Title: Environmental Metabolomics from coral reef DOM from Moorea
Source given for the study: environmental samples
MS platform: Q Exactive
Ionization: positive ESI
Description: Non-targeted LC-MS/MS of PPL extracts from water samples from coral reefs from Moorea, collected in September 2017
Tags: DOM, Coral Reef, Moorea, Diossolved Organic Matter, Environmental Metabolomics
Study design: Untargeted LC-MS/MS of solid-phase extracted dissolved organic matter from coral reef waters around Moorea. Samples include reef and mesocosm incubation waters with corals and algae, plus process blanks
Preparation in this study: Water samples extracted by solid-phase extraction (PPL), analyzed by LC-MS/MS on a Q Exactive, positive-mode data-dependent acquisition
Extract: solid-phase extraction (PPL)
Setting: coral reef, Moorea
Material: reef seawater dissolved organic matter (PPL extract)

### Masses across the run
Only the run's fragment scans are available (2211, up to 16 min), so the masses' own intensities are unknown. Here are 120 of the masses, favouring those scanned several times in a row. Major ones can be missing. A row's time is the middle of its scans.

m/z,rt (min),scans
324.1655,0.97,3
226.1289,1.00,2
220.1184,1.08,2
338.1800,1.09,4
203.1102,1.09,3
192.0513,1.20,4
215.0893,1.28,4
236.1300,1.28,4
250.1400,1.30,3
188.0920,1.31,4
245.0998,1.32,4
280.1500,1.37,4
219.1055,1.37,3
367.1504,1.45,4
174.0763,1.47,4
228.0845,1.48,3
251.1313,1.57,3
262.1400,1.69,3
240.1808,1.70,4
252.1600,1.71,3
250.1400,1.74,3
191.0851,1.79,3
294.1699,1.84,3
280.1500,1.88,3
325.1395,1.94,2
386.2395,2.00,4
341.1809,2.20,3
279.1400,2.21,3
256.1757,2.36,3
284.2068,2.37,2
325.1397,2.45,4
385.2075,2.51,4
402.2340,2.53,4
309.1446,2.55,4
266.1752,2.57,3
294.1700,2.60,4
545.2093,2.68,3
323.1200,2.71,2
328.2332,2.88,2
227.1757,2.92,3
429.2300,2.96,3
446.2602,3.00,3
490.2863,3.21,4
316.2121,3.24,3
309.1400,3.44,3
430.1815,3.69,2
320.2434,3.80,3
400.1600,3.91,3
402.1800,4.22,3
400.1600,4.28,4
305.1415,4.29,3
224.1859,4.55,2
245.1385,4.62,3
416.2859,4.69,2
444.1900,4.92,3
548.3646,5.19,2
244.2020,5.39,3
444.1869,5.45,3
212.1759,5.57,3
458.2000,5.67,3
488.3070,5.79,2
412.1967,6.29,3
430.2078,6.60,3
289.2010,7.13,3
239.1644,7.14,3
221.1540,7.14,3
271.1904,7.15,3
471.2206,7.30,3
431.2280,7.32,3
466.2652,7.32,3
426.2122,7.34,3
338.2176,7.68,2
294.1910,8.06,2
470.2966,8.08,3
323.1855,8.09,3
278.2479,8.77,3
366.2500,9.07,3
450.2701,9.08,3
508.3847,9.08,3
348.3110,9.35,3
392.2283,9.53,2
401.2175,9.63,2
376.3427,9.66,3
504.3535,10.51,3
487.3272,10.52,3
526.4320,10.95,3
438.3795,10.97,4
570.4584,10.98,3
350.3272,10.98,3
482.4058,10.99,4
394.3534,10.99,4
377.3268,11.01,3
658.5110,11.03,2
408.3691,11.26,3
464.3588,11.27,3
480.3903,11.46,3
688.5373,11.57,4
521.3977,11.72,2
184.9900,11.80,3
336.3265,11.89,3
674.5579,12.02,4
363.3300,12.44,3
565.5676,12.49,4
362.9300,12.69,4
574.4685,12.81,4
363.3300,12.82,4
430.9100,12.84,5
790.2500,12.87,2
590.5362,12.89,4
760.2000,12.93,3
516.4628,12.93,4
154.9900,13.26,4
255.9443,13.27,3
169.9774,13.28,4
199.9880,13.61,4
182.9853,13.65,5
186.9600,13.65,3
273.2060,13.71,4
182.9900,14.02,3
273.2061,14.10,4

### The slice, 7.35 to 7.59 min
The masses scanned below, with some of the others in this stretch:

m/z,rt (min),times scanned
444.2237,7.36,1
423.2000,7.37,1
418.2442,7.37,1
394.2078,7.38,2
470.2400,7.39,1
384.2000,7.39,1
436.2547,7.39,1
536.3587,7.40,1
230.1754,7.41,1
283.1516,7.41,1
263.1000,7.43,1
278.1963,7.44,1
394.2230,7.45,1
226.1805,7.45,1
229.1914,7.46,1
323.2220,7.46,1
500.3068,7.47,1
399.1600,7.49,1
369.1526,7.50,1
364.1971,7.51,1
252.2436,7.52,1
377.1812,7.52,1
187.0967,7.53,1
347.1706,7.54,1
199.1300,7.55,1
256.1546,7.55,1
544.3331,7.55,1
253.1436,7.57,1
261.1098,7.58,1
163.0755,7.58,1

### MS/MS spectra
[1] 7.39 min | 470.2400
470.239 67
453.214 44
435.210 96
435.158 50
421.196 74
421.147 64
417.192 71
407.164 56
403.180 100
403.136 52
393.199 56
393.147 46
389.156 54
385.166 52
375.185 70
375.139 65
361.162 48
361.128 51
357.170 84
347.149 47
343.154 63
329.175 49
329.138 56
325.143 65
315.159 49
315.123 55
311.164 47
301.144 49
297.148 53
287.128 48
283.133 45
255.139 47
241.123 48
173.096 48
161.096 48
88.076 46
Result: Ion formula C23H36NO9+; adduct and structure open.

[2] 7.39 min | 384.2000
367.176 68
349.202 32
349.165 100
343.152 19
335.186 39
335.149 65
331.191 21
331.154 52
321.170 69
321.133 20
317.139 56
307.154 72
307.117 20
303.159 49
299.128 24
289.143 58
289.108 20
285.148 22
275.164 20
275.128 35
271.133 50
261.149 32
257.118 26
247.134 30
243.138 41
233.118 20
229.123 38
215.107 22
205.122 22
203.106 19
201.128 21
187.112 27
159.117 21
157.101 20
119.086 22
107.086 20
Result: Fragments with one fitting formula: 159.117 C12H15+, 157.101 C12H13+, 119.086 C9H11+, 107.086 C8H11+.

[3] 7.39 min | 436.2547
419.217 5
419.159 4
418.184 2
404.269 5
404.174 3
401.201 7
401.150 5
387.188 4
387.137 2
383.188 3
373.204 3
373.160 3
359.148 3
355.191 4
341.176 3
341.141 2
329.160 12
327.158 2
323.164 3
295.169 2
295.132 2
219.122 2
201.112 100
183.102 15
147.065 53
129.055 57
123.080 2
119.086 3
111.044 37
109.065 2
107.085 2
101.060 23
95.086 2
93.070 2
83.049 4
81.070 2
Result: [M+NH4]+ of C20H34O9, probably (AA-BD)2 linear, O=C(O)CCCCC(=O)OCCCCOC(=O)CCCCC(=O)OCCCCO. (p = 0.80). Likely class: Hydroxy acids and derivatives.
Structure candidates for C20H34O9 [M+NH4]+, most likely first:
(AA-BD)2 linear, O=C(O)CCCCC(=O)OCCCCOC(=O)CCCCC(=O)OCCCCO 0.80
other 0.20
Assigned peaks:
201.112 = C10H17O4+
183.102 = C10H15O3+
147.065 = C6H11O4+ (piece *OC(=O)CCCCC(=O)O)
129.055 = C6H9O3+
111.044 = C6H7O2+
101.060 = C5H9O2+ (piece *CCCCC(=O)O)
83.049 = C5H7O+

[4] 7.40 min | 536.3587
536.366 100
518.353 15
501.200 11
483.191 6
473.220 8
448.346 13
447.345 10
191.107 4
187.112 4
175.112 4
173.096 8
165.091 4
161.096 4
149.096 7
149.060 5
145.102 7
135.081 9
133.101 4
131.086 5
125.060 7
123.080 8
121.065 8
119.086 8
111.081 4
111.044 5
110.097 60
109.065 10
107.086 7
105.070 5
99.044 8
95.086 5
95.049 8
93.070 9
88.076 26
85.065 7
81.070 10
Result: Tentative formulas, best first: C30H50NO7+, score 0.53. Assuming C30H50NO7+: assigned product ions: 191.107 C12H15O2+, 187.112 C13H15O+, 175.112 C12H15O+, 173.096 C12H13O+, 165.091 C10H13O2+, 161.096 C11H13O+, 149.096 C10H13O+, 149.060 C9H9O2+, 145.102 C11H13+, 135.081 C9H11O+, 133.101 C10H13+, 131.086 C10H11+, 125.060 C7H9O2+, 123.080 C8H11O+, 121.065 C8H9O+, 119.086 C9H11+, 111.081 C7H11O+, 111.044 C6H7O2+, 110.097 C7H12N+, 109.065 C7H9O+, 107.086 C8H11+, 105.070 C8H9+, 99.044 C5H7O2+, 95.086 C7H11+, 95.049 C6H7O+, 93.070 C7H9+, 88.076 C4H10NO+, 85.065 C5H9O+, 81.070 C6H9+.

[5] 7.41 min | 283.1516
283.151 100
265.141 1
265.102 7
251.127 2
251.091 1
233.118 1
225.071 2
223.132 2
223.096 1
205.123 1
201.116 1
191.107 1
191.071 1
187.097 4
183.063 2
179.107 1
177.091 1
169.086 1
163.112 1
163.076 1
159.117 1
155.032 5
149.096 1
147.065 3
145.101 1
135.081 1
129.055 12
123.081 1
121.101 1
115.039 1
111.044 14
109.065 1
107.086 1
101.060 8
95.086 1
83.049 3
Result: Fragments with one fitting formula: 159.117 C12H15+, 147.065 C6H11O4+, 145.101 C11H13+, 129.055 C6H9O3+, 115.039 C5H7O3+, 107.086 C8H11+, 101.060 C5H9O2+, 83.049 C5H7O+. Tentative formulas, best first: C13H24NaO5+, score 0.08.

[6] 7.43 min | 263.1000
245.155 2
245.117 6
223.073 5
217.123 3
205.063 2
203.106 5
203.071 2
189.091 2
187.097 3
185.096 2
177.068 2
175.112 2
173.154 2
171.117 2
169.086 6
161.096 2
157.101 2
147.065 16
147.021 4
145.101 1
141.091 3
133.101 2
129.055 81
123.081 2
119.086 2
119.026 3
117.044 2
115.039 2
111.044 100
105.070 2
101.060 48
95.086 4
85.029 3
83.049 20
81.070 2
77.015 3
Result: Fragments with one fitting formula: 169.086 C9H13O3+, 147.065 C6H11O4+, 129.055 C6H9O3+, 111.044 C6H7O2+, 101.060 C5H9O2+, 83.049 C5H7O+.

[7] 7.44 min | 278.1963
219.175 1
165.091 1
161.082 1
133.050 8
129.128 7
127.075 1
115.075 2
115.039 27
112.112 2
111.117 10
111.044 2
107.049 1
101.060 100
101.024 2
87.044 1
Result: Ion formula C13H28NO5+; adduct and structure open. (p = 0.99).
Assigned peaks:
133.050 = C5H9O4+ (C8H19NO lost)
129.128 = C8H17O+ (C5H11NO4 lost)
115.039 = C5H7O3+
111.117 = C8H15+ (C5H13NO5 lost)
101.060 = C5H9O2+ (C8H19NO3 lost)

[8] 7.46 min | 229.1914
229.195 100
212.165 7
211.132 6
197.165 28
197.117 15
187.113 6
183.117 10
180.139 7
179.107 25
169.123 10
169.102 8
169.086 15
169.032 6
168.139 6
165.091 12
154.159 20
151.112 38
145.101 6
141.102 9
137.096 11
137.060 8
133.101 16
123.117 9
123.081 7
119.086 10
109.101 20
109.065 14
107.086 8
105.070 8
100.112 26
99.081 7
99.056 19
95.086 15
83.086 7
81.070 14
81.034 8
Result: Neutral losses: NH3 to 212.165, CH4O to 197.165, C2H5NO2 to 154.159. Tentative formulas, best first: C12H25N2O2+, score 0.74. Top candidate: [M+H]+ of C12H24N2O2. Assuming C12H25N2O2+: assigned product ions: 212.165 C12H22NO2+, 197.165 C11H21N2O+, 180.139 C11H18NO+, 169.123 C10H17O2+, 168.139 C10H18NO+, 154.159 C10H20N+, 151.112 C10H15O+, 141.102 C7H13N2O+, 137.096 C9H13O+, 133.101 C10H13+, 123.117 C9H15+, 123.081 C8H11O+, 119.086 C9H11+, 109.101 C8H13+, 109.065 C7H9O+, 107.086 C8H11+, 105.070 C8H9+, 100.112 C6H14N+, 99.081 C6H11O+, 99.056 C4H7N2O+, 95.086 C7H11+, 83.086 C6H11+, 81.070 C6H9+, 81.034 C5H5O+.

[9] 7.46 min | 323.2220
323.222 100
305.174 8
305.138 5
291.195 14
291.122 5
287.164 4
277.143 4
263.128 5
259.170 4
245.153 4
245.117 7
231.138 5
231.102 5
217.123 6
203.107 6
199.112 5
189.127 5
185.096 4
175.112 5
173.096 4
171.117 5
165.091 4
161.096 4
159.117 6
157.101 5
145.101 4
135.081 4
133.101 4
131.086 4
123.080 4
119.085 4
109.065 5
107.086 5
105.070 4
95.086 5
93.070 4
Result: Ion formula C19H31O4+; adduct and structure open. This scan alone may not settle the call. (p = 0.91).
Assigned peaks:
323.222 = precursor
291.195 = C18H27O3+ (CH4O lost)
259.170 = C17H23O2+
245.153 = C16H21O2+
189.127 = C13H17O+ (C6H14O3 lost)
175.112 = C12H15O+ (C7H16O3 lost)
173.096 = C12H13O+
171.117 = C13H15+
165.091 = C10H13O2+ (C9H18O2 lost)
161.096 = C11H13O+ (C8H18O3 lost)
159.117 = C12H15+ (C7H16O4 lost)
157.101 = C12H13+
145.101 = C11H13+ (C8H18O4 lost)
135.081 = C9H11O+ (C10H20O3 lost)
133.101 = C10H13+ (C9H18O4 lost)
131.086 = C10H11+ (C9H20O4 lost)
123.080 = C8H11O+
119.085 = C9H11+
109.065 = C7H9O+
107.086 = C8H11+
105.070 = C8H9+
95.086 = C7H11+
93.070 = C7H9+

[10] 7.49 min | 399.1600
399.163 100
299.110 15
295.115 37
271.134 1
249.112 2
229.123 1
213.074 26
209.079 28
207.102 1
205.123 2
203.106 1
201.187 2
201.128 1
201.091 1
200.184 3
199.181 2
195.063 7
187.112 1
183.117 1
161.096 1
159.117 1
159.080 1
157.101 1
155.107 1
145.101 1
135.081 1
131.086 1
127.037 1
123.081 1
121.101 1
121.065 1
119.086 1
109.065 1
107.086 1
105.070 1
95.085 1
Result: Tentative composition C17H28NaO9+. (p = 0.79).
Assigned peaks:
399.163 = precursor
299.110 = C12H20NaO7+ (C5H8O2 lost)
295.115 = C13H20NaO6+ (C4H8O3 lost)
249.112 = C14H17O4+
213.074 = C8H14NaO5+ (C9H14O4 lost)
209.079 = C9H14NaO4+ (C8H14O5 lost)
205.123 = C13H17O2+
195.063 = C8H12NaO4+

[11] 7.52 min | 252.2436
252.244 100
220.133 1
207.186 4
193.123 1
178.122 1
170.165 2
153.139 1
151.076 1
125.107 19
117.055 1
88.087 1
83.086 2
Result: Tentatively 2,3-dicyclohexyl-1,1-dimethylguanidine, CN(C)C(=NC1CCCCC1)NC1CCCCC1 (C15H29N3, [M+H]+). (p = 0.51). Likely class: Organonitrogen compounds.
Structure candidates for C15H29N3 [M+H]+, most likely first:
2,3-dicyclohexyl-1,1-dimethylguanidine, CN(C)C(=NC1CCCCC1)NC1CCCCC1 0.51
other 0.49
Assigned peaks:
252.244 = precursor
207.186 = C13H23N2+ (C2H7N lost)
170.165 = C9H20N3+ (C6H10 lost)
153.139 = C9H17N2+ (C6H13N lost)
125.107 = C7H13N2+ (C8H17N lost)
83.086 = C6H11+ (C9H19N3 lost)

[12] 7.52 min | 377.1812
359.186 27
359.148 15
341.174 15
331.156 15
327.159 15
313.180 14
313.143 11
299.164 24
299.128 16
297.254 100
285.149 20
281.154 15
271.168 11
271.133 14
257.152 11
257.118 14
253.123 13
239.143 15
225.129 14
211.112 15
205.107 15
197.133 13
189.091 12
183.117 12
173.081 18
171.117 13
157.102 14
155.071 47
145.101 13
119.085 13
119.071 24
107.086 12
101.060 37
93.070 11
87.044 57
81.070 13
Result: C17H29O9+; most likely C17H28O9 as [M+H]+. No structure assigned. (p = 0.93). Likely class: Carboxylic acids and derivatives. This scan alone may not settle the call.
Assigned peaks:
257.118 = C16H17O3+
211.112 = C15H15O+
205.107 = C9H17O5+ (C8H12O4 lost)
197.133 = C15H17+
189.091 = C12H13O2+
183.117 = C14H15+
173.081 = C8H13O4+
171.117 = C13H15+
157.102 = C12H13+
155.071 = C8H11O3+
145.101 = C11H13+
119.085 = C9H11+
119.071 = C5H11O3+
107.086 = C8H11+
101.060 = C5H9O2+
93.070 = C7H9+
87.044 = C4H7O2+
81.070 = C6H9+

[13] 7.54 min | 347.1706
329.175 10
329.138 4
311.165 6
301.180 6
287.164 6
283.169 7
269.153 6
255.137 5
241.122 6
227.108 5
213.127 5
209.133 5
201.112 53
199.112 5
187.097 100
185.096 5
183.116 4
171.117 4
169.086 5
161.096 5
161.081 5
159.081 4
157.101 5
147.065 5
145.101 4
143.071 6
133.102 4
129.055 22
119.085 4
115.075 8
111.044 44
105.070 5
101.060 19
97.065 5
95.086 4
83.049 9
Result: C16H27O8+; most likely C16H26O8 as [M+H]+. No structure assigned. (p = 0.93).
Assigned peaks:
213.127 = C15H17O+
201.112 = C10H17O4+ (C6H10O4 lost)
199.112 = C14H15O+
187.097 = C9H15O4+ (C7H12O4 lost)
185.096 = C13H13O+
183.116 = C14H15+
171.117 = C13H15+
169.086 = C9H13O3+ (C7H14O5 lost)
161.096 = C11H13O+
161.081 = C7H13O4+ (C9H14O4 lost)
159.081 = C11H11O+
157.101 = C12H13+
147.065 = C6H11O4+
145.101 = C11H13+
143.071 = C7H11O3+
133.102 = C10H13+
129.055 = C6H9O3+
119.085 = C9H11+
115.075 = C6H11O2+
111.044 = C6H7O2+
105.070 = C8H9+
101.060 = C5H9O2+
97.065 = C6H9O+
95.086 = C7H11+
83.049 = C5H7O+

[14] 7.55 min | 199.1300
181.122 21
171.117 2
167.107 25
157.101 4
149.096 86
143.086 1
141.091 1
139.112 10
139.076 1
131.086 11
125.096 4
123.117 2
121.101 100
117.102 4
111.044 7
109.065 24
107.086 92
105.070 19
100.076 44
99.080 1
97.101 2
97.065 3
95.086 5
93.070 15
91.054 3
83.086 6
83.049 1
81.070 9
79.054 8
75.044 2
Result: No annotation.

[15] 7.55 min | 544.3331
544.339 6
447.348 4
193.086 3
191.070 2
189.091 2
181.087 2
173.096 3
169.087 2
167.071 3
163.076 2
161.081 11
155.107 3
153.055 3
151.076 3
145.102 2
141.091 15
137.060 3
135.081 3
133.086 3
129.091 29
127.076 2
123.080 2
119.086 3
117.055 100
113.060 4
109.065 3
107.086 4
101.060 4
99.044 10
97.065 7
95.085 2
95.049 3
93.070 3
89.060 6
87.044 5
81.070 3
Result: C24H50NO12+; most likely C24H46O12 as [M+NH4]+. No structure assigned. (p = 0.96). Likely class: Carboxylic acids and derivatives.
Assigned peaks:
544.339 = precursor
161.081 = C7H13O4+
141.091 = C8H13O2+
129.091 = C7H13O2+
117.055 = C5H9O3+
113.060 = C6H9O2+
107.086 = C8H11+
101.060 = C5H9O2+
99.044 = C5H7O2+
97.065 = C6H9O+
89.060 = C4H9O2+
87.044 = C4H7O2+

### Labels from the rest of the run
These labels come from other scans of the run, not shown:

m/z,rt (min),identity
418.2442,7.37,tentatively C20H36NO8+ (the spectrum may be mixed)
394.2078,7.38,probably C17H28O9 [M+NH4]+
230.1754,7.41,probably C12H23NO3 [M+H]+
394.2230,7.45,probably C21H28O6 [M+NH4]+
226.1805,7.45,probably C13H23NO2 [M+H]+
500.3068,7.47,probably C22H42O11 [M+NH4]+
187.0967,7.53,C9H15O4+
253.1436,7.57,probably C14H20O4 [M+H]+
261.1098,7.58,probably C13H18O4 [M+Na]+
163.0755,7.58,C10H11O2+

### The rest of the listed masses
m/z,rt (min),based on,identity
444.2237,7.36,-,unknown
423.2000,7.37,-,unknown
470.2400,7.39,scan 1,probably C23H36NO9+
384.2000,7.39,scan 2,unknown
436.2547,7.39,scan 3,"likely (AA-BD)2 linear, C20H34O9 [M+NH4]+, usually a lab contaminant"
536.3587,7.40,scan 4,unknown
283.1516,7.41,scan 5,unknown
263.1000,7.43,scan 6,unknown
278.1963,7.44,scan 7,C13H28NO5+
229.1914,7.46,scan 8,unknown
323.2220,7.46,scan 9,probably C19H31O4+
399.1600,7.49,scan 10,tentatively C17H28NaO9+
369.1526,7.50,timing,probably [M+Na]+ of the molecule that gives 347.1706 (C16H26O8)
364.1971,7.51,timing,probably [M+NH4]+ of the molecule that gives 347.1706 (C16H26O8)
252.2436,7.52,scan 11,"tentatively 2,3-dicyclohexyl-1,1-dimethylguanidine, C15H29N3 [M+H]+, usually a lab contaminant"
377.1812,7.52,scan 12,probably C17H28O9 [M+H]+
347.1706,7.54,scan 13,probably C16H26O8 [M+H]+
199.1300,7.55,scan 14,unknown
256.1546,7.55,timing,probably [M+NH4]+ of the molecule that gives 261.1098 (C13H18O4)
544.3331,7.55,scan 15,probably C24H46O12 [M+NH4]+

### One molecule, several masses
- At 7.54 min, 3 masses probably come from one molecule, C16H26O8: 347.1706 [M+H]+, 369.1526 [M+Na]+ and 364.1971 [M+NH4]+.
- At 7.58 min, 2 masses probably come from one molecule, C13H18O4: 261.1098 [M+Na]+ and 256.1546 [M+NH4]+.